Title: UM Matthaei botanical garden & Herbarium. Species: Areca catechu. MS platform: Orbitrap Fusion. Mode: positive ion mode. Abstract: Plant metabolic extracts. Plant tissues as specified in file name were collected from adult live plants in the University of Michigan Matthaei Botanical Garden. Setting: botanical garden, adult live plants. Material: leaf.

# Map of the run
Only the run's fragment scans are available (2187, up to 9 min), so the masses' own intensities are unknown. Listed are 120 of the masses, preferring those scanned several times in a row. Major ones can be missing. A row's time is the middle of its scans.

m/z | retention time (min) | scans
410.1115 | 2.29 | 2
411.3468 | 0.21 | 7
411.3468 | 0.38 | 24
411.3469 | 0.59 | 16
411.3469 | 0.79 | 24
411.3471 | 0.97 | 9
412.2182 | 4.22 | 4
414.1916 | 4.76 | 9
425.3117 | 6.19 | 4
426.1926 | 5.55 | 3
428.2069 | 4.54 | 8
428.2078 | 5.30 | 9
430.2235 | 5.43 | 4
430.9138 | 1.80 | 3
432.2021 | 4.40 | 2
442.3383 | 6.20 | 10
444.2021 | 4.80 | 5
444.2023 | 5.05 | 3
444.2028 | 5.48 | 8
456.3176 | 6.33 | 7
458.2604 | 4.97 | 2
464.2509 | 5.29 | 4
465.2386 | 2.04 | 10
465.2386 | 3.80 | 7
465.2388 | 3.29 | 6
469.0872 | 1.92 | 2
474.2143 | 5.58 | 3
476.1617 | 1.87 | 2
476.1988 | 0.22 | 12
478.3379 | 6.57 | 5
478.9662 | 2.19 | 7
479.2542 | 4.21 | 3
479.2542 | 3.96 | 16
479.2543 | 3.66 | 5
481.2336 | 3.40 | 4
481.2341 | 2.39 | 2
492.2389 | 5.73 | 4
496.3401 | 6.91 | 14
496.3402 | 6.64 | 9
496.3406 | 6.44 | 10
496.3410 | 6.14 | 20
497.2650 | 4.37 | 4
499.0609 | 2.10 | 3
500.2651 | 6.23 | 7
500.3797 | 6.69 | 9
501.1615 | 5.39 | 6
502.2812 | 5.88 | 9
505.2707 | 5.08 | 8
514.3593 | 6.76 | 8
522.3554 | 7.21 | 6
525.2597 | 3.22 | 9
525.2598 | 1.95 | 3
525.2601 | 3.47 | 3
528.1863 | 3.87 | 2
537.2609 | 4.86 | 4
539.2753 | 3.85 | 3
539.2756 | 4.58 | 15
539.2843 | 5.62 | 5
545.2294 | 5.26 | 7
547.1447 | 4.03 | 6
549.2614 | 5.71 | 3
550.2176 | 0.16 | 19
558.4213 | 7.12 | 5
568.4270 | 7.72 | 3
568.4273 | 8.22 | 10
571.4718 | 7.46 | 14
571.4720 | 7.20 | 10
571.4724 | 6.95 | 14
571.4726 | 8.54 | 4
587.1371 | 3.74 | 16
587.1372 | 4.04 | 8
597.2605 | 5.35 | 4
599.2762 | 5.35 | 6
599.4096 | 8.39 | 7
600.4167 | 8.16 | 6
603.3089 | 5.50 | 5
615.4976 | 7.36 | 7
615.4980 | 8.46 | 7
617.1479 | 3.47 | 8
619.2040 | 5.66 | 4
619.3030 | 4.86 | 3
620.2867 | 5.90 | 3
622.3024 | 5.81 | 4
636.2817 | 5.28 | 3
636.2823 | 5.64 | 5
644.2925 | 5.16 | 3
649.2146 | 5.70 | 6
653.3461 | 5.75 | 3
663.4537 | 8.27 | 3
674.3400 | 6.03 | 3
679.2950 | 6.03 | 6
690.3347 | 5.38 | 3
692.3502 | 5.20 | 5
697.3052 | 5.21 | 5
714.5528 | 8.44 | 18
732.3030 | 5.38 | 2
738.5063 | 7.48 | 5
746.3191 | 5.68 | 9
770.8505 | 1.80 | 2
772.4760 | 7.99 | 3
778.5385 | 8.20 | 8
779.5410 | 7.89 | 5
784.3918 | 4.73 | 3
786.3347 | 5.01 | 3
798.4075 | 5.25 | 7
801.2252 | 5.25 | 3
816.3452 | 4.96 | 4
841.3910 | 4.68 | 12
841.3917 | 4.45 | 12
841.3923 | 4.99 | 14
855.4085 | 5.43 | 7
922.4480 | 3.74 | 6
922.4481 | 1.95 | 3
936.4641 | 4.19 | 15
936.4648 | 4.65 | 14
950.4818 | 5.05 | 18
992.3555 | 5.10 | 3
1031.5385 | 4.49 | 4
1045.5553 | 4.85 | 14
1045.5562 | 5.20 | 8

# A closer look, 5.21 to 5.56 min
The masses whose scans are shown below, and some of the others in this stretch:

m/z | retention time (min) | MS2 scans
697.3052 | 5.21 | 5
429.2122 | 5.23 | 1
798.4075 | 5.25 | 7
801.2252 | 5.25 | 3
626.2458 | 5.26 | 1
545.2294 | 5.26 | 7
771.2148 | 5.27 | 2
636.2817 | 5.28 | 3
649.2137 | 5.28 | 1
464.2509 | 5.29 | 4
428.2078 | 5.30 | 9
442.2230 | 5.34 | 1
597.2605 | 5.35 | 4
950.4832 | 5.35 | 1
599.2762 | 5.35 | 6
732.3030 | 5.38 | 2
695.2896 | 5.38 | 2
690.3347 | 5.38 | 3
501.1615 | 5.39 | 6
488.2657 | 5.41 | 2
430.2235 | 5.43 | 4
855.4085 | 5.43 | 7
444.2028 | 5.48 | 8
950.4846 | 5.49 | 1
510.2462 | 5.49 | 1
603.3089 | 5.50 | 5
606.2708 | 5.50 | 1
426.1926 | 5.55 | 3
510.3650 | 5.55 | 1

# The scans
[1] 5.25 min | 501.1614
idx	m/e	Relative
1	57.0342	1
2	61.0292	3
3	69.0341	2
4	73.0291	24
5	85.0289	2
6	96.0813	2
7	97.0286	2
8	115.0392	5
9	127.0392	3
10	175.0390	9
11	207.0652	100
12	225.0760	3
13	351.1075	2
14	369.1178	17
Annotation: Ion formula probably C22H29O13+. Confidence 0.70.
Structure candidates for C22H30O14 [M+H-H2O]+, most likely first: 8% COc1cc(C=CC(=O)O)cc(OC)c1OC1OC(CO)C(O)C(O)C1OC1OCC(O)(CO)C1O (in silico); 6% COc1cc(C=CC(=O)O)cc(OC)c1OC1OC(COC2OCC(O)(CO)C2O)C(O)C(O)C1O (in silico); 86% none of these
Fragment ions: 369.1178 C17H21O9+; 207.0652 C11H11O4+; 175.0390 C10H7O3+; 115.0392 C5H7O3+; 73.0291 C3H5O2+

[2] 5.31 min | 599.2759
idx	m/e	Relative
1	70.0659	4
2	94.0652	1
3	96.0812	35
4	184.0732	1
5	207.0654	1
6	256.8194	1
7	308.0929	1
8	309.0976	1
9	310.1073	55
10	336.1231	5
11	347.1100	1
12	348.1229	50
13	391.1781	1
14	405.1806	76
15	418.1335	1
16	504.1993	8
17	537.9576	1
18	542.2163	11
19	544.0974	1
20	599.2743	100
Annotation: By mass alone: 96.0812 C6H10N+. Candidate ion formulas, none certain: C35H39N2O7+, score 0.25.

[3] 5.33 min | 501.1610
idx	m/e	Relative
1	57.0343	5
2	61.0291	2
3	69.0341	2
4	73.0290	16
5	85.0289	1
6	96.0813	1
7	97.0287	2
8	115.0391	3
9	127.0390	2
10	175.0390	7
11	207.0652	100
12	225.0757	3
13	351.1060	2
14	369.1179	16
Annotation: Ion formula probably C22H29O13+. Confidence 0.70.
Fragment ions: 369.1179 C17H21O9+; 207.0652 C11H11O4+; 175.0390 C10H7O3+; 73.0290 C3H5O2+; 57.0343 C3H5O+

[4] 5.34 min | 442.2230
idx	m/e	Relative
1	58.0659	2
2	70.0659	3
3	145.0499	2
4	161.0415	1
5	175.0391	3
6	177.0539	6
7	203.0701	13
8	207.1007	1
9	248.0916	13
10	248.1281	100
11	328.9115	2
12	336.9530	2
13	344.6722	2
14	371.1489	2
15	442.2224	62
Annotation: Ion formula probably C25H32NO6+. Confidence 0.76.
Structure candidates for C25H31NO6 [M+H]+, most likely first: 10% COc1ccc(OC(C)(C)C2OCC(CC=CCCC(=O)O)C(c3cccnc3)O2)cc1; 4% COc1ccccc1OC(C)(C)C1OCC(CC=CCCC(=O)O)C(c2cccnc2)O1; 86% none of these
Fragment ions: 442.2224 C25H32NO6+ precursor; 248.1281 C14H18NO3+; 248.0916 C13H14NO4+; 203.0701 C12H11O3+; 177.0539 C10H9O3+

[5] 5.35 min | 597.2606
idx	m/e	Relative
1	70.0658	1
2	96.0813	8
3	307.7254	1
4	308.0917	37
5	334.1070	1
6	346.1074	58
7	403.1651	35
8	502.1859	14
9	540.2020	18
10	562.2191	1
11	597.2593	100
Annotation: By mass alone: 96.0813 C6H10N+. Candidate ion formulas, none certain: C35H37N2O7+, score 0.11.

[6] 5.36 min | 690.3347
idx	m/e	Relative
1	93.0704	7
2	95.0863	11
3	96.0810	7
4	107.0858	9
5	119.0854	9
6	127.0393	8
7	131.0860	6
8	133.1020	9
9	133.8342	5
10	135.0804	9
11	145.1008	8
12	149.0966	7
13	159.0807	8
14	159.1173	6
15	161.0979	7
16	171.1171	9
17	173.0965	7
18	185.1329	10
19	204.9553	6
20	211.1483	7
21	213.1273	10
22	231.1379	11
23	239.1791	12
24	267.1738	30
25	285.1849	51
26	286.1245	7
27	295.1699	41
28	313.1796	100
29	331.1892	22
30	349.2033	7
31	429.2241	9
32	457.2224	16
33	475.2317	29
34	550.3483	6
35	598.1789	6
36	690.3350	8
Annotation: Ion formula probably C32H52NO15+. Another ion of the same compound would help confirm this. Confidence 0.87.
Fragment ions: 690.3350 C32H52NO15+ precursor; 313.1796 C20H25O3+; 295.1699 C20H23O2+; 285.1849 C19H25O2+; 267.1738 C19H23O+; 239.1791 C18H23+; 231.1379 C15H19O2+; 213.1273 C15H17O+; 211.1483 C16H19+; 185.1329 C14H17+; 173.0965 C12H13O+; 171.1171 C13H15+; 159.1173 C12H15+; 159.0807 C11H11O+; 149.0966 C10H13O+; 145.1008 C11H13+; 135.0804 C9H11O+; 133.1020 C10H13+; 131.0860 C10H11+; 127.0393 C6H7O3+; 119.0854 C9H11+; 107.0858 C8H11+; 95.0863 C7H11+; 93.0704 C7H9+

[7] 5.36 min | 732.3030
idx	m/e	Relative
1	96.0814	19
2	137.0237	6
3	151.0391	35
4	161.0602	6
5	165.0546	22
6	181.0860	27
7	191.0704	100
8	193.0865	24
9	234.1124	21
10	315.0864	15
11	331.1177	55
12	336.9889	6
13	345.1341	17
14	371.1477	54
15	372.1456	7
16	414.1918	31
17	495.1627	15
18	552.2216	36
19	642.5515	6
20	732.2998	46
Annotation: By mass alone: 96.0814 C6H10N+.

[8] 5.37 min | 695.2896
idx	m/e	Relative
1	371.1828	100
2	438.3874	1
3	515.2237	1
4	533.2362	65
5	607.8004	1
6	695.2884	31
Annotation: Ion C32H48NaO15+, likely [M+Na]+ of C32H48O15; structure open. Confidence 0.78.
Fragment ions: 695.2884 C32H48NaO15+ precursor; 533.2362 C26H38NaO10+; 371.1828 C20H28NaO5+

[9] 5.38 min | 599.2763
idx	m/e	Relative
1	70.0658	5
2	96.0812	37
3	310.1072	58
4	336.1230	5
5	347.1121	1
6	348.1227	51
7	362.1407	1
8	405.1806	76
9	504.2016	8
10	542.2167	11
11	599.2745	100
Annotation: By mass alone: 96.0812 C6H10N+, 70.0658 C4H8N+. Candidate ion formulas, none certain: C35H39N2O7+, score 0.13.

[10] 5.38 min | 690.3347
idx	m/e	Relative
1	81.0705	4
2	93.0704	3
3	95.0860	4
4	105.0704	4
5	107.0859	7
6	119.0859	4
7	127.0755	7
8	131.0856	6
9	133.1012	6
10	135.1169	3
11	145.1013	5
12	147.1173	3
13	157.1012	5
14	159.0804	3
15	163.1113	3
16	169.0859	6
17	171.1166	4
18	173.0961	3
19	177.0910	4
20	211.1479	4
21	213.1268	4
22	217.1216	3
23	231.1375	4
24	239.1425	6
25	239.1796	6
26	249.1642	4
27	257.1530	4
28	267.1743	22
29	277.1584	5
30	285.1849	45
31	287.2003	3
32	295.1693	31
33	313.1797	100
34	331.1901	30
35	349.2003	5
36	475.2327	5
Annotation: Elutes with scan 8, and the two masses fit one molecule, C32H48O15, as [M+Na]+ there and [M+NH4]+ here. That would make the ion C32H52NO15+.
Fragment ions: 349.2003 C20H29O5+; 331.1901 C20H27O4+; 313.1797 C20H25O3+; 295.1693 C20H23O2+; 285.1849 C19H25O2+; 277.1584 C20H21O+; 267.1743 C19H23O+; 249.1642 C19H21+; 239.1796 C18H23+; 239.1425 C17H19O+; 177.0910 C11H13O2+; 171.1166 C13H15+; 169.0859 C9H13O3+; 157.1012 C12H13+; 145.1013 C11H13+; 133.1012 C10H13+; 131.0856 C10H11+; 127.0755 C7H11O2+; 119.0859 C9H11+; 107.0859 C8H11+; 105.0704 C8H9+; 95.0860 C7H11+

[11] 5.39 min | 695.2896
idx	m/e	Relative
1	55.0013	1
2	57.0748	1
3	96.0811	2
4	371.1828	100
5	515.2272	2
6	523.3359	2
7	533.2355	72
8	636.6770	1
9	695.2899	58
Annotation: Ion C32H48NaO15+, likely [M+Na]+ of C32H48O15; structure open. Confidence 0.78.
Fragment ions: 695.2899 C32H48NaO15+ precursor; 533.2355 C26H38NaO10+; 371.1828 C20H28NaO5+

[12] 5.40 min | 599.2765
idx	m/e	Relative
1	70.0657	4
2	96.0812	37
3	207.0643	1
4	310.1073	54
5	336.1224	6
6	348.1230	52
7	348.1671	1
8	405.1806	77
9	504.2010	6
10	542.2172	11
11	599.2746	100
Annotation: By mass alone: 96.0812 C6H10N+, 70.0657 C4H8N+. Candidate ion formulas, none certain: C35H39N2O7+, score 0.09.

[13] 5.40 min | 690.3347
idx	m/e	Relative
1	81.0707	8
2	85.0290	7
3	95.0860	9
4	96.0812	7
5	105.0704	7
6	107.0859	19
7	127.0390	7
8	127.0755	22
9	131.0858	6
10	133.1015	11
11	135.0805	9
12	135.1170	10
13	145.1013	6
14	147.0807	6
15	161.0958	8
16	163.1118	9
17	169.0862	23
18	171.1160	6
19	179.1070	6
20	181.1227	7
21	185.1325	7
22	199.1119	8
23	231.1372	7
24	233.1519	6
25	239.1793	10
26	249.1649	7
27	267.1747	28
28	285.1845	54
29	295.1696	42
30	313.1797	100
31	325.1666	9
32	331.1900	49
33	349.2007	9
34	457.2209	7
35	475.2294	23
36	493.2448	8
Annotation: Comes out with scan 8, and together they fit one molecule, C32H48O15, as [M+Na]+ there and [M+NH4]+ here. That would make the ion C32H52NO15+.
Fragment ions: 493.2448 C26H37O9+; 349.2007 C20H29O5+; 331.1900 C20H27O4+; 313.1797 C20H25O3+; 295.1696 C20H23O2+; 285.1845 C19H25O2+; 267.1747 C19H23O+; 249.1649 C19H21+; 239.1793 C18H23+; 199.1119 C14H15O+; 185.1325 C14H17+; 181.1227 C11H17O2+; 179.1070 C11H15O2+; 169.0862 C9H13O3+; 163.1118 C11H15O+; 161.0958 C11H13O+; 147.0807 C10H11O+; 145.1013 C11H13+; 135.1170 C10H15+; 135.0805 C9H11O+; 133.1015 C10H13+; 131.0858 C10H11+; 127.0755 C7H11O2+; 127.0390 C6H7O3+; 107.0859 C8H11+; 105.0704 C8H9+; 95.0860 C7H11+; 85.0290 C4H5O2+; 81.0707 C6H9+

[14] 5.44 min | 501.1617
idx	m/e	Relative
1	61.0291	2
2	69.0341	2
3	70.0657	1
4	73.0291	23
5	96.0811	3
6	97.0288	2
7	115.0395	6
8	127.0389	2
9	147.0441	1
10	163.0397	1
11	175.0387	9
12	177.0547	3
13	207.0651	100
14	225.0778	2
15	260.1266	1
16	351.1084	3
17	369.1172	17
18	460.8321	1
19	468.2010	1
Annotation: Ion formula probably C22H29O13+. Confidence 0.70.
Structure candidates for C22H30O14 [M+H-H2O]+, most likely first: 8% COc1cc(C=CC(=O)O)cc(OC)c1OC1OC(CO)C(O)C(O)C1OC1OCC(O)(CO)C1O (in silico); 6% COc1cc(C=CC(=O)O)cc(OC)c1OC1OC(COC2OCC(O)(CO)C2O)C(O)C(O)C1O (in silico); 86% none of these
Fragment ions: 207.0651 C11H11O4+; 175.0387 C10H7O3+; 115.0395 C5H7O3+; 73.0291 C3H5O2+

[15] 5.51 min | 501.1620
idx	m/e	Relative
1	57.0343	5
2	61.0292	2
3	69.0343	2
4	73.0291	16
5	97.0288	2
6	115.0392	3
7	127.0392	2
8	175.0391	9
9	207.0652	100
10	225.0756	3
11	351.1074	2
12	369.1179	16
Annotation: Ion formula probably C22H29O13+. Confidence 0.70.
Structure candidates for C22H30O14 [M+H-H2O]+, most likely first: 8% COc1cc(C=CC(=O)O)cc(OC)c1OC1OC(CO)C(O)C(O)C1OC1OCC(O)(CO)C1O (in silico); 6% COc1cc(C=CC(=O)O)cc(OC)c1OC1OC(COC2OCC(O)(CO)C2O)C(O)C(O)C1O (in silico); 86% none of these
Fragment ions: 369.1179 C17H21O9+; 207.0652 C11H11O4+; 175.0391 C10H7O3+; 73.0291 C3H5O2+; 57.0343 C3H5O+

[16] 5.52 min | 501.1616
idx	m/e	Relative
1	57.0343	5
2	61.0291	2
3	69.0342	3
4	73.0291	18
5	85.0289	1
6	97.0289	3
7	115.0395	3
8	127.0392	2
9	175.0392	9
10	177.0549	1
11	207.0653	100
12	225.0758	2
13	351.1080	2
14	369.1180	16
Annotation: Ion formula probably C22H29O13+. Confidence 0.70.
Structure candidates for C22H30O14 [M+H-H2O]+, most likely first: 8% COc1cc(C=CC(=O)O)cc(OC)c1OC1OC(CO)C(O)C(O)C1OC1OCC(O)(CO)C1O (in silico); 6% COc1cc(C=CC(=O)O)cc(OC)c1OC1OC(COC2OCC(O)(CO)C2O)C(O)C(O)C1O (in silico); 86% none of these
Fragment ions: 369.1180 C17H21O9+; 207.0653 C11H11O4+; 175.0392 C10H7O3+; 73.0291 C3H5O2+; 57.0343 C3H5O+

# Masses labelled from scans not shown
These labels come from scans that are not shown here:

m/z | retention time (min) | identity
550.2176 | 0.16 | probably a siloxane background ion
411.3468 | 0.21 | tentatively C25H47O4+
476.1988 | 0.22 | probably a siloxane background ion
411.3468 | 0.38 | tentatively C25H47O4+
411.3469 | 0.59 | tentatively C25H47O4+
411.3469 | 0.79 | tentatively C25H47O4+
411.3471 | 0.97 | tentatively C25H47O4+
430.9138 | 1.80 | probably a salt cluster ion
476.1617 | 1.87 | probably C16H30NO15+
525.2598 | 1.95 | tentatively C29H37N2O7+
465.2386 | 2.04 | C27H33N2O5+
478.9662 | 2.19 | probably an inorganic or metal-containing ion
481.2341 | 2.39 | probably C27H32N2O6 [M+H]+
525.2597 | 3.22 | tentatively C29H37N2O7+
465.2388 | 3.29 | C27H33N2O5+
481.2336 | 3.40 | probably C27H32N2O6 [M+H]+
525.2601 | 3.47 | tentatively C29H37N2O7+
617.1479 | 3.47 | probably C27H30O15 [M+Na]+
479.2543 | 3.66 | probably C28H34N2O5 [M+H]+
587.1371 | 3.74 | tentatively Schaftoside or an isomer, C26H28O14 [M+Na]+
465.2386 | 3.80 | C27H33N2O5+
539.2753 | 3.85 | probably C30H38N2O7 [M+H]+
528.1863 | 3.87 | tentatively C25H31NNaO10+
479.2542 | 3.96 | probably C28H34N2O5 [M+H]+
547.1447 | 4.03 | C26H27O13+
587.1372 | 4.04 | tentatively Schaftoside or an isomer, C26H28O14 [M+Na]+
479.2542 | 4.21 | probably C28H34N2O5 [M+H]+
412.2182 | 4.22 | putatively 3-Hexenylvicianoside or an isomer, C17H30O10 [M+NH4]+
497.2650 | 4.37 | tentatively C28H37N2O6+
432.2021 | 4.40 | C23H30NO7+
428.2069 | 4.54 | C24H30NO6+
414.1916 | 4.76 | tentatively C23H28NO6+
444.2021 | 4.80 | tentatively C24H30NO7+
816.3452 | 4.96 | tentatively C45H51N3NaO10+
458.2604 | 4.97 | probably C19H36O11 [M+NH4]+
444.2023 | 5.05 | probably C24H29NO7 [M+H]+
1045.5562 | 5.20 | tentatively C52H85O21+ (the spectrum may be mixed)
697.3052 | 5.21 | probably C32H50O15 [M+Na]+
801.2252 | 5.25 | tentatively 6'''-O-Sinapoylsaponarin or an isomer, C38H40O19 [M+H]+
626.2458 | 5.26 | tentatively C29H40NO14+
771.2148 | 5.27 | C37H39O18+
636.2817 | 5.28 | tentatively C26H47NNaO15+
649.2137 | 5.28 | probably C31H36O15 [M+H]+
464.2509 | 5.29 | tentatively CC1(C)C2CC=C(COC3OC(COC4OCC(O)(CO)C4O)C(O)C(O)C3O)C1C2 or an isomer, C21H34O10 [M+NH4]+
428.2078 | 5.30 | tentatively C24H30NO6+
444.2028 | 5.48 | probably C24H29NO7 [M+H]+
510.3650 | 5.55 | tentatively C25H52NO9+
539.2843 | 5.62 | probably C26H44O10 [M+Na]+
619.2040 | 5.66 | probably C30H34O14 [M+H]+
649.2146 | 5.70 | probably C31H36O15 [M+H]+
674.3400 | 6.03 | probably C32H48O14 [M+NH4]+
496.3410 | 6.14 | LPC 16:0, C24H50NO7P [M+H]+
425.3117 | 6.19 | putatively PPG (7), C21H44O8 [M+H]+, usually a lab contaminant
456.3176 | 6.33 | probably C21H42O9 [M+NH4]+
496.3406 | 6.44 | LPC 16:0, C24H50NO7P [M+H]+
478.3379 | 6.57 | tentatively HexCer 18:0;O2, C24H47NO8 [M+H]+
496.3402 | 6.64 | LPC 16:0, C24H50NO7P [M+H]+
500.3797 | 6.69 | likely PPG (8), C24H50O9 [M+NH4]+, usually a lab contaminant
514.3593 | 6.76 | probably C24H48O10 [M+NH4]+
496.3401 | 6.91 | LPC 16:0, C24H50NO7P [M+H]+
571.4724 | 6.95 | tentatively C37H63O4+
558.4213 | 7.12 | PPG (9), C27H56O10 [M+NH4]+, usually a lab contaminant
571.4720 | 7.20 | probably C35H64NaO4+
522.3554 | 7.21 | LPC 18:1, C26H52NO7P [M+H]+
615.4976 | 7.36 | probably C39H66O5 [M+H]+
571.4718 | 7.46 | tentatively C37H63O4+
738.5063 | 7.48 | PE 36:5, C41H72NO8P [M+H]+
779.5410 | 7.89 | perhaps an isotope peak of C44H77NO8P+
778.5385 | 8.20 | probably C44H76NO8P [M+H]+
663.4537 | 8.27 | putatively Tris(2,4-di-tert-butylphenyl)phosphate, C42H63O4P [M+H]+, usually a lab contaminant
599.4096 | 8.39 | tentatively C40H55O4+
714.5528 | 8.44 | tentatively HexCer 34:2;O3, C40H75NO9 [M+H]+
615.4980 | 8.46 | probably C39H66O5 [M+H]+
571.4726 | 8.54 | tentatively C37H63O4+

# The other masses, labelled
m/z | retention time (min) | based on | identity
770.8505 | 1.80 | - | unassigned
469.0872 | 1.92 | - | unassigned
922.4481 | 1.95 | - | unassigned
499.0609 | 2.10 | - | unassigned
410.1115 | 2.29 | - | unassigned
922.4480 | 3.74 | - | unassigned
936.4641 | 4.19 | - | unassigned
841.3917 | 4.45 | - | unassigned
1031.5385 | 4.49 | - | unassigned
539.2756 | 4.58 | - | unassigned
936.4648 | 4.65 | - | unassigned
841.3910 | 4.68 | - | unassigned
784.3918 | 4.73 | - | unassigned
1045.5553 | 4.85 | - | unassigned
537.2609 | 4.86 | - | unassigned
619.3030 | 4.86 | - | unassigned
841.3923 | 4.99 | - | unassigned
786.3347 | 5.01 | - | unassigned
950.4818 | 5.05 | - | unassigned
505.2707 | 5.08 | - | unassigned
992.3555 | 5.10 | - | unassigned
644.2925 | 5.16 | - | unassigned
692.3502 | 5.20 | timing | probably [M+NH4]+ of the molecule that gives 697.3052 (C32H50O15)
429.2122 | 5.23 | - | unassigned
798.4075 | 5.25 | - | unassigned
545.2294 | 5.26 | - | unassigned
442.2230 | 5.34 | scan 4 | tentatively C25H32NO6+
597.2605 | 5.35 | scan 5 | unassigned
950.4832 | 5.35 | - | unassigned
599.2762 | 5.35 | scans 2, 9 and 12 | unassigned
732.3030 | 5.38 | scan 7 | unassigned
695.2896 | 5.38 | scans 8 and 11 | probably C32H48O15 [M+Na]+
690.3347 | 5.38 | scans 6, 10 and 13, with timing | probably [M+NH4]+ of the molecule that gives 695.2896 (C32H48O15)
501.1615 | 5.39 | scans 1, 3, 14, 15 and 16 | tentatively C22H29O13+
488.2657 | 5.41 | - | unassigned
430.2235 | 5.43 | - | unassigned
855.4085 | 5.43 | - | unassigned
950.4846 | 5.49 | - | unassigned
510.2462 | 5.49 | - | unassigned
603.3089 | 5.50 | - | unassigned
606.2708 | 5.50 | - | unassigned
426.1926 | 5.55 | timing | probably [M+H-H2O]+ of the molecule that gives 444.2028 (C24H29NO7)
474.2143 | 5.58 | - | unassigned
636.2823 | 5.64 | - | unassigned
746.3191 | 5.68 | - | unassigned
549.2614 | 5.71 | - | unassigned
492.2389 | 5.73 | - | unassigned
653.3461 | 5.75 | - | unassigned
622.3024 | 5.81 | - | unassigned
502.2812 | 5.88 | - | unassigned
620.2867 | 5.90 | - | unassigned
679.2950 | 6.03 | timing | probably [M+Na]+ of the molecule that gives 674.3400 (C32H48O14)
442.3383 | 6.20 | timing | probably [M+NH4]+ of the molecule that gives 425.3117 (putatively PPG (7)), usually a lab contaminant
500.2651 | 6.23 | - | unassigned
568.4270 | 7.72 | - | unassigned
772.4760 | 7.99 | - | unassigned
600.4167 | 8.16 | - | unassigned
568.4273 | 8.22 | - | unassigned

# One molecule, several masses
- At 5.21 min, 2 masses probably come from one molecule, C32H50O15: 697.3052 [M+Na]+ and 692.3502 [M+NH4]+.
- At 5.38 min, 2 masses probably come from one molecule, C32H48O15: 695.2896 [M+Na]+ and 690.3347 [M+NH4]+.
- At 5.48 min, 2 masses probably come from one molecule, C24H29NO7: 444.2028 [M+H]+ and 426.1926 [M+H-H2O]+.
- At 6.03 min, 2 masses probably come from one molecule, C32H48O14: 674.3400 [M+NH4]+ and 679.2950 [M+Na]+.
- At 6.19 min, 2 masses probably come from one molecule, putatively PPG (7) (C21H44O8), usually a lab contaminant: 425.3117 [M+H]+ and 442.3383 [M+NH4]+.